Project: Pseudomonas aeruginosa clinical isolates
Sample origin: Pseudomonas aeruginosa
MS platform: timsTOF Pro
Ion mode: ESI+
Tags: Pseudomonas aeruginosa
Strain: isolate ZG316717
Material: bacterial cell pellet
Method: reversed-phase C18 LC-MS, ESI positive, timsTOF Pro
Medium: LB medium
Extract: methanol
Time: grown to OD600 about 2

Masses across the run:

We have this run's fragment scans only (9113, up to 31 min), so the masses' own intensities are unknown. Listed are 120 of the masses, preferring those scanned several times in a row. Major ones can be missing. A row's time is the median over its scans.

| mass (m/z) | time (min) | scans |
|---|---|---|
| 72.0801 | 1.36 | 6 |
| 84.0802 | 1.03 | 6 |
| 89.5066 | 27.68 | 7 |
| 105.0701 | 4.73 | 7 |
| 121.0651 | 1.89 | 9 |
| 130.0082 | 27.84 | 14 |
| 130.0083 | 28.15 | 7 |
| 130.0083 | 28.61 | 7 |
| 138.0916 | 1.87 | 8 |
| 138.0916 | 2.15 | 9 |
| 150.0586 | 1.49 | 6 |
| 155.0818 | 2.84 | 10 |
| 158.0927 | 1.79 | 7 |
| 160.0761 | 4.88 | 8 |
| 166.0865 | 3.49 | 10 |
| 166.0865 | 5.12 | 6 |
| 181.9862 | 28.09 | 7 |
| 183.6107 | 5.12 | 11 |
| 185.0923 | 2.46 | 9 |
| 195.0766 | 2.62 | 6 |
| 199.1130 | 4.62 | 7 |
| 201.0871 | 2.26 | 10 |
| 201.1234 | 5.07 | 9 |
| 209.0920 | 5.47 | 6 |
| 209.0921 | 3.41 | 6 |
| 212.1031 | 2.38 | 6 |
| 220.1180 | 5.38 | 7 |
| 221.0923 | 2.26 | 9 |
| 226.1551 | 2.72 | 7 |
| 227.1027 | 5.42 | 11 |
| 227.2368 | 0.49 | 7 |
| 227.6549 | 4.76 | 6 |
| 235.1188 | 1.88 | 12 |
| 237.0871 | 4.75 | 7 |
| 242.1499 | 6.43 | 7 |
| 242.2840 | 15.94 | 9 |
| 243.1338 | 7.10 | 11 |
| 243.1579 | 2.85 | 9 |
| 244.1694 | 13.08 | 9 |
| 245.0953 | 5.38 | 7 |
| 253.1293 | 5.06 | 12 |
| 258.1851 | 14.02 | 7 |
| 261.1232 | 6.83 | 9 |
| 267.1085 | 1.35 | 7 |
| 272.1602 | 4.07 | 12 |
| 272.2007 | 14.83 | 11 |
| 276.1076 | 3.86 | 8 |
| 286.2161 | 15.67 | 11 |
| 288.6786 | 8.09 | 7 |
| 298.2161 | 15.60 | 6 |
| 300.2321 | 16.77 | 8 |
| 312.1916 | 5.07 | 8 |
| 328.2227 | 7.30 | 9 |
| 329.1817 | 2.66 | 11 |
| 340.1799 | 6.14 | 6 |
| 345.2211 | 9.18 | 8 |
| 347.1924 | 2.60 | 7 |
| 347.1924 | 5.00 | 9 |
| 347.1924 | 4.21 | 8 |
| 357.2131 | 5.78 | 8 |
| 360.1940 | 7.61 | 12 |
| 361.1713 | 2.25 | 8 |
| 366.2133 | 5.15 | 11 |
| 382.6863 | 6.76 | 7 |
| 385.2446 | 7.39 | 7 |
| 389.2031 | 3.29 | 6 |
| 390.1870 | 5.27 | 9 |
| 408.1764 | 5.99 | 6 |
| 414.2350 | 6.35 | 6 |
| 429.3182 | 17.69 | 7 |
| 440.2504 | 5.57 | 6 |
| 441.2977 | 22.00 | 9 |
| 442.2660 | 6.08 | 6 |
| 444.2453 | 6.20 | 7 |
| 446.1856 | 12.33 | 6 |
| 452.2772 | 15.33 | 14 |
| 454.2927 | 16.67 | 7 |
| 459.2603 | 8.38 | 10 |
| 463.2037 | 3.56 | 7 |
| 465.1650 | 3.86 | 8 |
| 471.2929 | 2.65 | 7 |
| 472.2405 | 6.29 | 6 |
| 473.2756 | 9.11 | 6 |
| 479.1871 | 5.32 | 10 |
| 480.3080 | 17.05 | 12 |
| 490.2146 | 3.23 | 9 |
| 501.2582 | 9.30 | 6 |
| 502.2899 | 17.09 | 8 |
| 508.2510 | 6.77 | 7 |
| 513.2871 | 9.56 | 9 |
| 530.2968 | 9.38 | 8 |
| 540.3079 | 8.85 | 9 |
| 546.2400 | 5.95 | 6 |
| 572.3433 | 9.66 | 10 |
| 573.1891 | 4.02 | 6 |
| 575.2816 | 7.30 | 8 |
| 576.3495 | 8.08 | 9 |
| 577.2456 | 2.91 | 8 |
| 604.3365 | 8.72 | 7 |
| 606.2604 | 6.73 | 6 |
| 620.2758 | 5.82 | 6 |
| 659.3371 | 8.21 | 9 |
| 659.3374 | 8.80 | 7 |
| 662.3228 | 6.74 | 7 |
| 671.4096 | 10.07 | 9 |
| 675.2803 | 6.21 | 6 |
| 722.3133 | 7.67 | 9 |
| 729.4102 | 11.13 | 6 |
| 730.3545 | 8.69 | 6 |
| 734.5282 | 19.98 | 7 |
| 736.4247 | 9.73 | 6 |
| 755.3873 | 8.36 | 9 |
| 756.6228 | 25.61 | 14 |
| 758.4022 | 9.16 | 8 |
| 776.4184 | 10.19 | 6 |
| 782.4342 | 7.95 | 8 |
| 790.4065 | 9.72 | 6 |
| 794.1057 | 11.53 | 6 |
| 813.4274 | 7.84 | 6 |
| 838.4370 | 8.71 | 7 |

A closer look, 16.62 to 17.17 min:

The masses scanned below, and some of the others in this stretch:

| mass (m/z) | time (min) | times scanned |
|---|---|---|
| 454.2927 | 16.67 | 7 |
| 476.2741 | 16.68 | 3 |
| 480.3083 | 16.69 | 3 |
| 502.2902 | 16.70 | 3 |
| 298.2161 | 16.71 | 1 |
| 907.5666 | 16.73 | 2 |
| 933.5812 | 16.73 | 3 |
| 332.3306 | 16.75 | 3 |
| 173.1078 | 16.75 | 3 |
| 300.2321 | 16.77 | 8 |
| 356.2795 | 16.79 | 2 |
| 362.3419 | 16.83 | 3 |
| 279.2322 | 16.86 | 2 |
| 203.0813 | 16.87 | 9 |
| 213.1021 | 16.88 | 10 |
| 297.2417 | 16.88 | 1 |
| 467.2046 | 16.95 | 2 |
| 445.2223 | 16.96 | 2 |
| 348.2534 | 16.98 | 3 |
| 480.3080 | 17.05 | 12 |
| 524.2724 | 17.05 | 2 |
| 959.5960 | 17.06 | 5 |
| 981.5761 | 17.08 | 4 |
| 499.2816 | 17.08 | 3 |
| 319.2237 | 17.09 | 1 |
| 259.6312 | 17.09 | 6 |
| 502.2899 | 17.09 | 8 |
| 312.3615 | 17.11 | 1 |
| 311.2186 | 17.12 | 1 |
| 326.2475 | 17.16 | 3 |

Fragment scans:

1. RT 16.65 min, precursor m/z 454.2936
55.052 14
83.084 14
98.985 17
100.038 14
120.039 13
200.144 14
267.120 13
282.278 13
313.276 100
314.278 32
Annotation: Level 3: LPE 16:0 | C21H44NO7P | [M+H]+.
Fragment ions: 98.985: H4O4P+; 200.144: C14H18N+; 313.276: C19H37O3+

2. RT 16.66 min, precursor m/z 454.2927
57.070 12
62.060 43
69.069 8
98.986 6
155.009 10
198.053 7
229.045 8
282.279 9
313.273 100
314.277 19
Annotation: Fragments are those of a lysophosphatidylethanolamine. Mass fits LPE 16:0, C21H44NO7P, as [M+H]+. The spectrum gives chain length, not branching or attachment site.
Fragment ions: 57.070: C4H9+; 62.060: C2H8NO+; 69.069: C5H9+; 198.053: C5H13NO5P+; 282.279: C18H36NO+; 313.273: C19H37O3+

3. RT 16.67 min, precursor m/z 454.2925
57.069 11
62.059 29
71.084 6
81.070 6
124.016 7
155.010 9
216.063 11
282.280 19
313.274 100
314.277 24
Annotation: Lipid: LPE 16:0 (C21H44NO7P, [M+H]+). Branching and the place of the chain on the backbone are not determined.
Fragment ions: 57.069: C4H9+; 62.059: C2H8NO+; 81.070: C6H9+; 124.016: C2H7NO3P+; 155.010: C3H8O5P+; 216.063: C5H15NO6P+; 282.280: C18H36NO+; 313.274: C19H37O3+

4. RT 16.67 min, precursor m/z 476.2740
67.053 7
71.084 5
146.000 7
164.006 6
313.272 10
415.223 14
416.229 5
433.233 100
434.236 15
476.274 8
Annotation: Appears at about the same time as scan 1, and the two masses fit one molecule, C21H44NO7P, as [M+H]+ there and [M+Na]+ here. C21H44NO7P, [M+Na]+: LPE 16:0 or an isomer (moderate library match). Branching and the place of the chain on the backbone are not determined.
Fragment ions: 146.000: C4H5NO3P+; 415.223: C19H37NaO6P+ (C2H7NO lost); 433.233: C19H39NaO7P+ (C2H5N lost); 476.274: precursor

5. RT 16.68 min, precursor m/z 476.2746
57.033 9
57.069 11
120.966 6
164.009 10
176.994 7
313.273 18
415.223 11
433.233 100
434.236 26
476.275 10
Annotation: Elutes with scan 1, and together they fit one molecule, C21H44NO7P, as [M+H]+ there and [M+Na]+ here. [M+Na]+ of C21H44NO7P. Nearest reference: LPE 16:0; the fit is partial. The spectrum gives chain length, not branching or attachment site.
Fragment ions: 57.033: C3H5O+; 57.069: C4H9+; 164.009: C2H8NNaO4P+; 313.273: C19H37O3+; 415.223: C19H37NaO6P+ (C2H7NO lost); 433.233: C19H39NaO7P+ (C2H5N lost); 476.275: precursor

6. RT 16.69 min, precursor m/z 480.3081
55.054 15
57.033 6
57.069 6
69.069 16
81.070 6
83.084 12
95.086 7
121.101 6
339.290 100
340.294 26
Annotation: Lipid: LPE 18:1 (C23H46NO7P, [M+H]+). Double-bond position and branching are not determined.
Fragment ions: 55.054: C4H7+; 57.033: C3H5O+; 57.069: C4H9+; 81.070: C6H9+; 95.086: C7H11+; 121.101: C9H13+; 339.290: C21H39O3+

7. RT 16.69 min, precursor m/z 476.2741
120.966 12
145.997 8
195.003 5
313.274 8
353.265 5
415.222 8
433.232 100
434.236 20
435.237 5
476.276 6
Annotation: Elutes with scan 1, and the two masses fit one molecule, C21H44NO7P, as [M+H]+ there and [M+Na]+ here. [M+Na]+ of C21H44NO7P. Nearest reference: LPE 16:0; the fit is partial. Branching and the place of the chain on the backbone are not determined.
Fragment ions: 195.003: C3H9NaO6P+; 313.274: C19H37O3+; 353.265: C19H38NaO4+; 415.222: C19H37NaO6P+ (C2H7NO lost); 433.232: C19H39NaO7P+ (C2H5N lost); 476.276: precursor

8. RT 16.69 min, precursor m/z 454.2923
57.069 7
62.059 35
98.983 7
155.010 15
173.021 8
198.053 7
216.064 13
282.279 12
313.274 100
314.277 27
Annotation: Lipid: LPE 16:0 (C21H44NO7P, [M+H]+). Branching and the place of the chain on the backbone are not determined.
Fragment ions: 62.059: C2H8NO+; 98.983: H4O4P+; 155.010: C3H8O5P+; 173.021: C3H10O6P+; 198.053: C5H13NO5P+; 216.064: C5H15NO6P+; 282.279: C18H36NO+; 313.274: C19H37O3+

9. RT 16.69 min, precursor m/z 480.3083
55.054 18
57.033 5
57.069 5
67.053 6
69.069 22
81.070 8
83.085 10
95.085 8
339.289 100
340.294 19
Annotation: lysophosphatidylethanolamine; LPE 18:1; C23H46NO7P; [M+H]+. The chain is known only by its carbons and double bonds.
Fragment ions: 55.054: C4H7+; 57.033: C3H5O+; 57.069: C4H9+; 69.069: C5H9+; 81.070: C6H9+; 95.085: C7H11+; 339.289: C21H39O3+

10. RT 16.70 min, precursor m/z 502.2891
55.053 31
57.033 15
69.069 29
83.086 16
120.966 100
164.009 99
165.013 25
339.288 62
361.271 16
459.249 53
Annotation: Comes out with scan 6, and the two masses fit one molecule, C23H46NO7P, as [M+H]+ there and [M+Na]+ here. That would make the ion C23H46NNaO7P+.
Fragment ions: 55.053: C4H7+; 57.033: C3H5O+; 69.069: C5H9+; 83.086: C6H11+; 164.009: C2H8NNaO4P+; 361.271: C21H38NaO3+; 459.249: C21H41NaO7P+ (C2H5N lost)

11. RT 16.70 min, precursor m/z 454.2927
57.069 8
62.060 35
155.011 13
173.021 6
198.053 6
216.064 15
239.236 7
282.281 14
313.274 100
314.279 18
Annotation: LPE 16:0, C21H44NO7P, [M+H]+; lysophosphatidylethanolamine by its class-specific fragments.
Fragment ions: 57.069: C4H9+; 62.060: C2H8NO+; 155.011: C3H8O5P+; 173.021: C3H10O6P+; 198.053: C5H13NO5P+; 216.064: C5H15NO6P+; 239.236: C16H31O+; 282.281: C18H36NO+; 313.274: C19H37O3+

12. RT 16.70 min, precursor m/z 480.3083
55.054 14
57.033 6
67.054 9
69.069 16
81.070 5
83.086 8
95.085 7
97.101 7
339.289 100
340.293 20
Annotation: [M+H]+ of LPE 18:1, C23H46NO7P (rule-based lipid annotation). Double-bond position and branching are not determined.
Fragment ions: 55.054: C4H7+; 57.033: C3H5O+; 67.054: C5H7+; 69.069: C5H9+; 81.070: C6H9+; 83.086: C6H11+; 95.085: C7H11+; 97.101: C7H13+; 339.289: C21H39O3+

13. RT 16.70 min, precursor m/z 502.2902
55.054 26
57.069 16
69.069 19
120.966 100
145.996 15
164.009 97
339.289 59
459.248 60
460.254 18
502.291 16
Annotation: Comes out with scan 6, and together they fit one molecule, C23H46NO7P, as [M+H]+ there and [M+Na]+ here. The ion is then C23H46NNaO7P+.
Fragment ions: 55.054: C4H7+; 57.069: C4H9+; 69.069: C5H9+; 164.009: C2H8NNaO4P+; 459.248: C21H41NaO7P+ (C2H5N lost); 502.291: precursor

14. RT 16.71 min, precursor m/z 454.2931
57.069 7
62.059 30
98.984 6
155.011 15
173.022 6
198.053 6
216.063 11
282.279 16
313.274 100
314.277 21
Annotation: Lipid: LPE 16:0 (C21H44NO7P, [M+H]+). Branching and the place of the chain on the backbone are not determined.
Fragment ions: 57.069: C4H9+; 62.059: C2H8NO+; 98.984: H4O4P+; 155.011: C3H8O5P+; 173.022: C3H10O6P+; 198.053: C5H13NO5P+; 216.063: C5H15NO6P+; 282.279: C18H36NO+; 313.274: C19H37O3+

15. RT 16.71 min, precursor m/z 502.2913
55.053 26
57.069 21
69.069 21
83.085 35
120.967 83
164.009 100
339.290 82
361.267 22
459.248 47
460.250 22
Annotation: Elutes with scan 6, and the two masses fit one molecule, C23H46NO7P, as [M+H]+ there and [M+Na]+ here. The ion is then C23H46NNaO7P+.
Fragment ions: 55.053: C4H7+; 57.069: C4H9+; 69.069: C5H9+; 83.085: C6H11+; 164.009: C2H8NNaO4P+; 339.290: C21H39O3+; 459.248: C21H41NaO7P+ (C2H5N lost)

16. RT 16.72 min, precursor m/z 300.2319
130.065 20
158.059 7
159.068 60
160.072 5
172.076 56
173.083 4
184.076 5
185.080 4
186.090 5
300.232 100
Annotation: [M+H]+ of C20H29NO; a weak lead is 2-Undecyl-4(1H)-quinolinone, CCCCCCCCCCCc1cc(=O)c2ccccc2[nH]1 or something close to it. (p = 0.57).
Fragment ions: 130.065: C9H8N+; 158.059: C10H8NO+; 159.068: C10H9NO+•; 172.076: C11H10NO+; 300.232: precursor

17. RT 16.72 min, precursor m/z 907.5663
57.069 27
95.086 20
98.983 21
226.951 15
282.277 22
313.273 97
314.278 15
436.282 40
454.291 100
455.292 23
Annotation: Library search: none. No confident formula. Low-mass fragments fit 95.086 C7H11+, 57.069 C4H9+.

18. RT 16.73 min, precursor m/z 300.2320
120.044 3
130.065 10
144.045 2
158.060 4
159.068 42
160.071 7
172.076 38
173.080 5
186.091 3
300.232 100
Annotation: [M+H]+ of C20H29NO; a weak lead is 2-Undecyl-4(1H)-quinolinone, CCCCCCCCCCCc1cc(=O)c2ccccc2[nH]1 or something close to it. (p = 0.58).
Fragment ions: 120.044: C7H6NO+; 130.065: C9H8N+; 144.045: C9H6NO+; 158.060: C10H8NO+; 159.068: C10H9NO+•; 172.076: C11H10NO+; 186.091: C12H12NO+; 300.232: precursor

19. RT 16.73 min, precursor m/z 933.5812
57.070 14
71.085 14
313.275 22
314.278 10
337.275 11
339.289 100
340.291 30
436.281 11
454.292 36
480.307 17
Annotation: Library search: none. No confident formula. Low-mass fragments fit 71.085 C5H11+, 57.070 C4H9+.

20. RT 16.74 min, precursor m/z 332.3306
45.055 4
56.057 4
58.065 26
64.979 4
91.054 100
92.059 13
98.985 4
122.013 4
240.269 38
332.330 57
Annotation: [M]+ of C23H42N; probably Benzyl-dimethyl-tetradecylammonium, CCCCCCCCCCCCCC[N+](C)(C)Cc1ccccc1 or a near isomer. A better scan would help confirm this. (p = 0.90).
Fragment ions: 58.065: C3H8N+; 91.054: C7H7+; 240.269: C16H34N+ (C7H8 lost); 332.330: precursor

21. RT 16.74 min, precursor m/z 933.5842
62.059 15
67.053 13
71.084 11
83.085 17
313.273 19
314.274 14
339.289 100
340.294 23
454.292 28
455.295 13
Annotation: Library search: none. No confident formula. Low-mass fragments fit 83.085 C6H11+.

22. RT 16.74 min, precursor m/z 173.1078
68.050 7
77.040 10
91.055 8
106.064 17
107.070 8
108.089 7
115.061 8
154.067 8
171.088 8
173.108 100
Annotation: Best ion formula, uncertain: C11H13N2+. A better scan would help confirm this.

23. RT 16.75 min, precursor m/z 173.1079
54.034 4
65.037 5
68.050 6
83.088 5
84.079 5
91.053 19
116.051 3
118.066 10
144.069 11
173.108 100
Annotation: Best ion formula, uncertain: C11H13N2+.

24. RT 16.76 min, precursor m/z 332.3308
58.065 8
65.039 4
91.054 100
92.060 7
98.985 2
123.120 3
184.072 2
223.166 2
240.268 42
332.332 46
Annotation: [M]+ of C23H42N: Benzyl-dimethyl-tetradecylammonium, CCCCCCCCCCCCCC[N+](C)(C)Cc1ccccc1, or an isomer much like it. (p = 0.95).
Fragment ions: 58.065: C3H8N+; 91.054: C7H7+; 240.268: C16H34N+ (C7H8 lost); 332.332: precursor

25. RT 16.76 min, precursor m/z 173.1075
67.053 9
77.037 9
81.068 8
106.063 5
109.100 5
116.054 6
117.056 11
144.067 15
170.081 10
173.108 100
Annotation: Best ion formula, uncertain: C11H13N2+. A better scan would help confirm this.

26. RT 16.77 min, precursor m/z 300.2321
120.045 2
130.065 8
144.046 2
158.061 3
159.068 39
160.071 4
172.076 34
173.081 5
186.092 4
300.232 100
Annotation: [M+H]+ of C20H29NO; a weak lead is 2-Undecyl-4(1H)-quinolinone, CCCCCCCCCCCc1cc(=O)c2ccccc2[nH]1 or something close to it. (p = 0.58).
Fragment ions: 120.045: C7H6NO+; 130.065: C9H8N+; 158.061: C10H8NO+; 159.068: C10H9NO+•; 172.076: C11H10NO+; 186.092: C12H12NO+; 300.232: precursor

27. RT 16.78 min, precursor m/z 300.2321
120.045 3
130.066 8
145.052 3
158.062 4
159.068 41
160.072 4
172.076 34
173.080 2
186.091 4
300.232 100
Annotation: [M+H]+ of C20H29NO; a weak lead is 2-Undecyl-4(1H)-quinolinone, CCCCCCCCCCCc1cc(=O)c2ccccc2[nH]1 or something close to it. (p = 0.58).
Fragment ions: 120.045: C7H6NO+; 130.066: C9H8N+; 159.068: C10H9NO+•; 172.076: C11H10NO+; 186.091: C12H12NO+; 300.232: precursor

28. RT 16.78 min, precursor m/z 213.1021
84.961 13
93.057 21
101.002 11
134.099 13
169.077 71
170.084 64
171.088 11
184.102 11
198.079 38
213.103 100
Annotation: [M+H]+ of C13H12N2O; a weak lead is Harmine, COc1ccc2c(c1)[nH]c1c(C)nccc12 or something close to it. A better scan would help confirm this. (p = 0.59).
Fragment ions: 93.057: C6H7N+•; 169.077: C11H9N2+ (C2H4O lost); 170.084: C11H10N2+•; 198.079: C12H10N2O+•; 213.103: precursor
Candidates for C13H12N2O [M+H]+, with the chance of each: Harmine, COc1ccc2c(c1)[nH]c1c(C)nccc12, p=0.39; 6-Methoxyharman, COc1ccc2[nH]c3c(C)nccc3c2c1, p=0.13; 7-methoxy-1-methyl-2H-pyrido[3,4-b]indole, COc1ccc2c3cc[nH]c(C)c-3nc2c1, p=0.05; something else, p=0.43

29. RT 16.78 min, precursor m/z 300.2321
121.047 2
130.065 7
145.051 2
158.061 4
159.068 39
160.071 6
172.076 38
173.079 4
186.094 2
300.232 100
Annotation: [M+H]+ of C20H29NO; a weak lead is 2-Undecyl-4(1H)-quinolinone, CCCCCCCCCCCc1cc(=O)c2ccccc2[nH]1 or something close to it. (p = 0.58).
Fragment ions: 130.065: C9H8N+; 158.061: C10H8NO+; 159.068: C10H9NO+•; 172.076: C11H10NO+; 300.232: precursor

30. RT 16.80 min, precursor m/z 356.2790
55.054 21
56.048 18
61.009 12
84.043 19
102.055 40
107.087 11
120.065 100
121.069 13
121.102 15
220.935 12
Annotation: Ion formula C20H38NO4+; adduct and structure open. (p = 1.00).
Fragment ions: 55.054: C4H7+; 102.055: C4H8NO2+; 120.065: C4H10NO3+; 121.102: C9H13+

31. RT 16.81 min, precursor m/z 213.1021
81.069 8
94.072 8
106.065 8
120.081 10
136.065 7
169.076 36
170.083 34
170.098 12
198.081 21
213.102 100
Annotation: Likely formula C13H12N2O ([M+H]+, ion C13H13N2O+). (p = 0.95).
Fragment ions: 81.069: C6H9+; 106.065: C7H8N+; 120.081: C8H10N+ (C5H3NO lost); 169.076: C11H9N2+ (C2H4O lost); 170.083: C11H10N2+•; 213.102: precursor
Candidates for C13H12N2O [M+H]+, with the chance of each: Harmine, COc1ccc2c(c1)[nH]c1c(C)nccc12, p=0.39; 6-Methoxyharman, COc1ccc2[nH]c3c(C)nccc3c2c1, p=0.21; something else, p=0.40

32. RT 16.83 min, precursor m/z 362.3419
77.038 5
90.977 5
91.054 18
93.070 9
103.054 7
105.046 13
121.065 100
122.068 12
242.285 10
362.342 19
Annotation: Ion formula C24H44NO+; adduct and structure open. (p = 1.00).
Fragment ions: 91.054: C7H7+; 93.070: C7H9+; 103.054: C8H7+; 121.065: C8H9O+; 242.285: C16H36N+; 362.342: precursor

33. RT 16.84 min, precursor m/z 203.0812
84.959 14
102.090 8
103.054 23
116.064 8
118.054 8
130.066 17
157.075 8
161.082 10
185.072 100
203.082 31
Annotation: Likely formula C11H10N2O2 ([M+H]+, ion C11H11N2O2+). (p = 0.92).
Fragment ions: 103.054: C8H7+; 130.066: C9H8N+ (C2H3NO2 lost); 185.072: C11H9N2O+ (H2O lost); 203.082: precursor
Candidates for C11H10N2O2 [M+H]+, with the chance of each: Vasicinone, O=c1c2ccccc2nc2n1CCC2O, p=0.39; something else, p=0.61

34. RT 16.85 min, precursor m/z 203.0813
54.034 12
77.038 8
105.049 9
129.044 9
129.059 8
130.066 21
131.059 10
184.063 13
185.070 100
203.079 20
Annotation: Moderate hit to Vasicinone, O=c1c2ccccc2nc2n1CCC2O; C11H10N2O2 as [M+H]+. The formula is firmer than the structure.
Fragment ions: 54.034: C3H4N+; 77.038: C6H5+; 129.044: C8H5N2+ (C3H6O2 lost); 130.066: C9H8N+ (C2H3NO2 lost); 184.063: C11H8N2O+•; 185.070: C11H9N2O+ (H2O lost)

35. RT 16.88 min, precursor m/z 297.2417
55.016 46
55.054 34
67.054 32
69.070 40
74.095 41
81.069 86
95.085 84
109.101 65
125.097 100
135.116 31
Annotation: Ion formula C18H33O3+; adduct and structure open. (p = 1.00).
Fragment ions: 55.054: C4H7+; 67.054: C5H7+; 69.070: C5H9+; 81.069: C6H9+; 95.085: C7H11+; 109.101: C8H13+; 125.097: C8H13O+; 135.116: C10H15+

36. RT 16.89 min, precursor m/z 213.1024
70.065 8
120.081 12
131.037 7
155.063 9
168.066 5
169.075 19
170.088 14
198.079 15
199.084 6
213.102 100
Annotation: Likely formula C13H12N2O ([M+H]+, ion C13H13N2O+). (p = 0.91).
Fragment ions: 70.065: C4H8N+; 120.081: C8H10N+ (C5H3NO lost); 131.037: C8H5NO+•; 169.075: C11H9N2+ (C2H4O lost); 198.079: C12H10N2O+•; 213.102: precursor
Candidates for C13H12N2O [M+H]+, with the chance of each: Harmine, COc1ccc2c(c1)[nH]c1c(C)nccc12, p=0.39; 6-Methoxyharman, COc1ccc2[nH]c3c(C)nccc3c2c1, p=0.14; something else, p=0.47

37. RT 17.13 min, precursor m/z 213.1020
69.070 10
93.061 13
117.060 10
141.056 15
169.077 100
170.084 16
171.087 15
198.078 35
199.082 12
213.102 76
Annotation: Likely formula C13H12N2O ([M+H]+, ion C13H13N2O+). A better scan would help confirm this. (p = 0.87).
Fragment ions: 69.070: C5H9+; 169.077: C11H9N2+ (C2H4O lost); 170.084: C11H10N2+•; 198.078: C12H10N2O+•; 213.102: precursor
Candidates for C13H12N2O [M+H]+, with the chance of each: Harmine, COc1ccc2c(c1)[nH]c1c(C)nccc12, p=0.35; 6-Methoxyharman, COc1ccc2[nH]c3c(C)nccc3c2c1, p=0.13; 7-methoxy-1-methyl-2H-pyrido[3,4-b]indole, COc1ccc2c3cc[nH]c(C)c-3nc2c1, p=0.04; something else, p=0.48

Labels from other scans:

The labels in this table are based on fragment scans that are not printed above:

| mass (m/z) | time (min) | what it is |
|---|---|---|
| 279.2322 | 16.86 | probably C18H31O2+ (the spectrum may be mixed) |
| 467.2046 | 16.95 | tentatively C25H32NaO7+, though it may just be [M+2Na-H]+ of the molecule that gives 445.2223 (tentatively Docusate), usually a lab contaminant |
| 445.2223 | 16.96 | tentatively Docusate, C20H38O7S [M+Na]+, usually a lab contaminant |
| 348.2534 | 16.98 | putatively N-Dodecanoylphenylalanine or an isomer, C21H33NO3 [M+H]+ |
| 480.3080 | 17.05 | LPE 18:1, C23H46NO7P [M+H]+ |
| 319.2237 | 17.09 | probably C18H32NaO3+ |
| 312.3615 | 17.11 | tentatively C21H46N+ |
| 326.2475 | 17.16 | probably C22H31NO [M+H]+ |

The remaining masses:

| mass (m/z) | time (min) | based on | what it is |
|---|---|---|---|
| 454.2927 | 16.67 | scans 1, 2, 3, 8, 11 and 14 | LPE 16:0, C21H44NO7P [M+H]+ |
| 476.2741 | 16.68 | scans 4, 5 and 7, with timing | probably [M+Na]+ of the molecule that gives 454.2927 (LPE 16:0) |
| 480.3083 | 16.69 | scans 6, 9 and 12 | LPE 18:1, C23H46NO7P [M+H]+ |
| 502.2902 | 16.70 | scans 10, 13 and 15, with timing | probably [M+Na]+ of the molecule that gives 480.3083 (LPE 18:1) |
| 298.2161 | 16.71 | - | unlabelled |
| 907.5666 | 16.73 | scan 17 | unlabelled |
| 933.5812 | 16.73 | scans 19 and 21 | unlabelled |
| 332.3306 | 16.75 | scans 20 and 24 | likely Benzyl-dimethyl-tetradecylammonium or an isomer, C23H42N [M]+, usually a lab contaminant |
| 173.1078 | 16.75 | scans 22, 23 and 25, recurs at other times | tentatively C11H13N2+ (perhaps background, or a peak's tail) |
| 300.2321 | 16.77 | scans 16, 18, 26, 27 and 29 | tentatively 2-Undecyl-4(1H)-quinolinone or an isomer, C20H29NO [M+H]+ |
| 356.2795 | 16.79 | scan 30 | C20H38NO4+ |
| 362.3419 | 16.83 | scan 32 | C24H44NO+ |
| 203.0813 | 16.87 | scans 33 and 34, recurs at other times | tentatively Vasicinone or an isomer, C11H10N2O2 [M+H]+ (perhaps background, or a peak's tail) |
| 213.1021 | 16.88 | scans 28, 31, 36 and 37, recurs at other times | tentatively Harmine or an isomer, C13H12N2O [M+H]+ (perhaps background, or a peak's tail) |
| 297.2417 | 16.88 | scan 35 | C18H33O3+ |
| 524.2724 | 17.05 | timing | probably [M+2Na-H]+ of the molecule that gives 480.3080 (LPE 18:1) |
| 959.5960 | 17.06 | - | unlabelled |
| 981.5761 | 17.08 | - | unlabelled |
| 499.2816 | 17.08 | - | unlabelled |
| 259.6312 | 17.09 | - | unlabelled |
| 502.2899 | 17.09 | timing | probably [M+Na]+ of the molecule that gives 480.3080 (LPE 18:1) |
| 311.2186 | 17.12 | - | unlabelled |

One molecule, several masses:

- At 16.67 min, 2 masses probably come from one molecule, LPE 16:0 (C21H44NO7P): 454.2927 [M+H]+ and 476.2741 [M+Na]+.
- At 16.69 min, 2 masses probably come from one molecule, LPE 18:1 (C23H46NO7P): 480.3083 [M+H]+ and 502.2902 [M+Na]+.
- At 17.05 min, 3 masses probably come from one molecule, LPE 18:1 (C23H46NO7P): 480.3080 [M+H]+, 502.2899 [M+Na]+ and 524.2724 [M+2Na-H]+.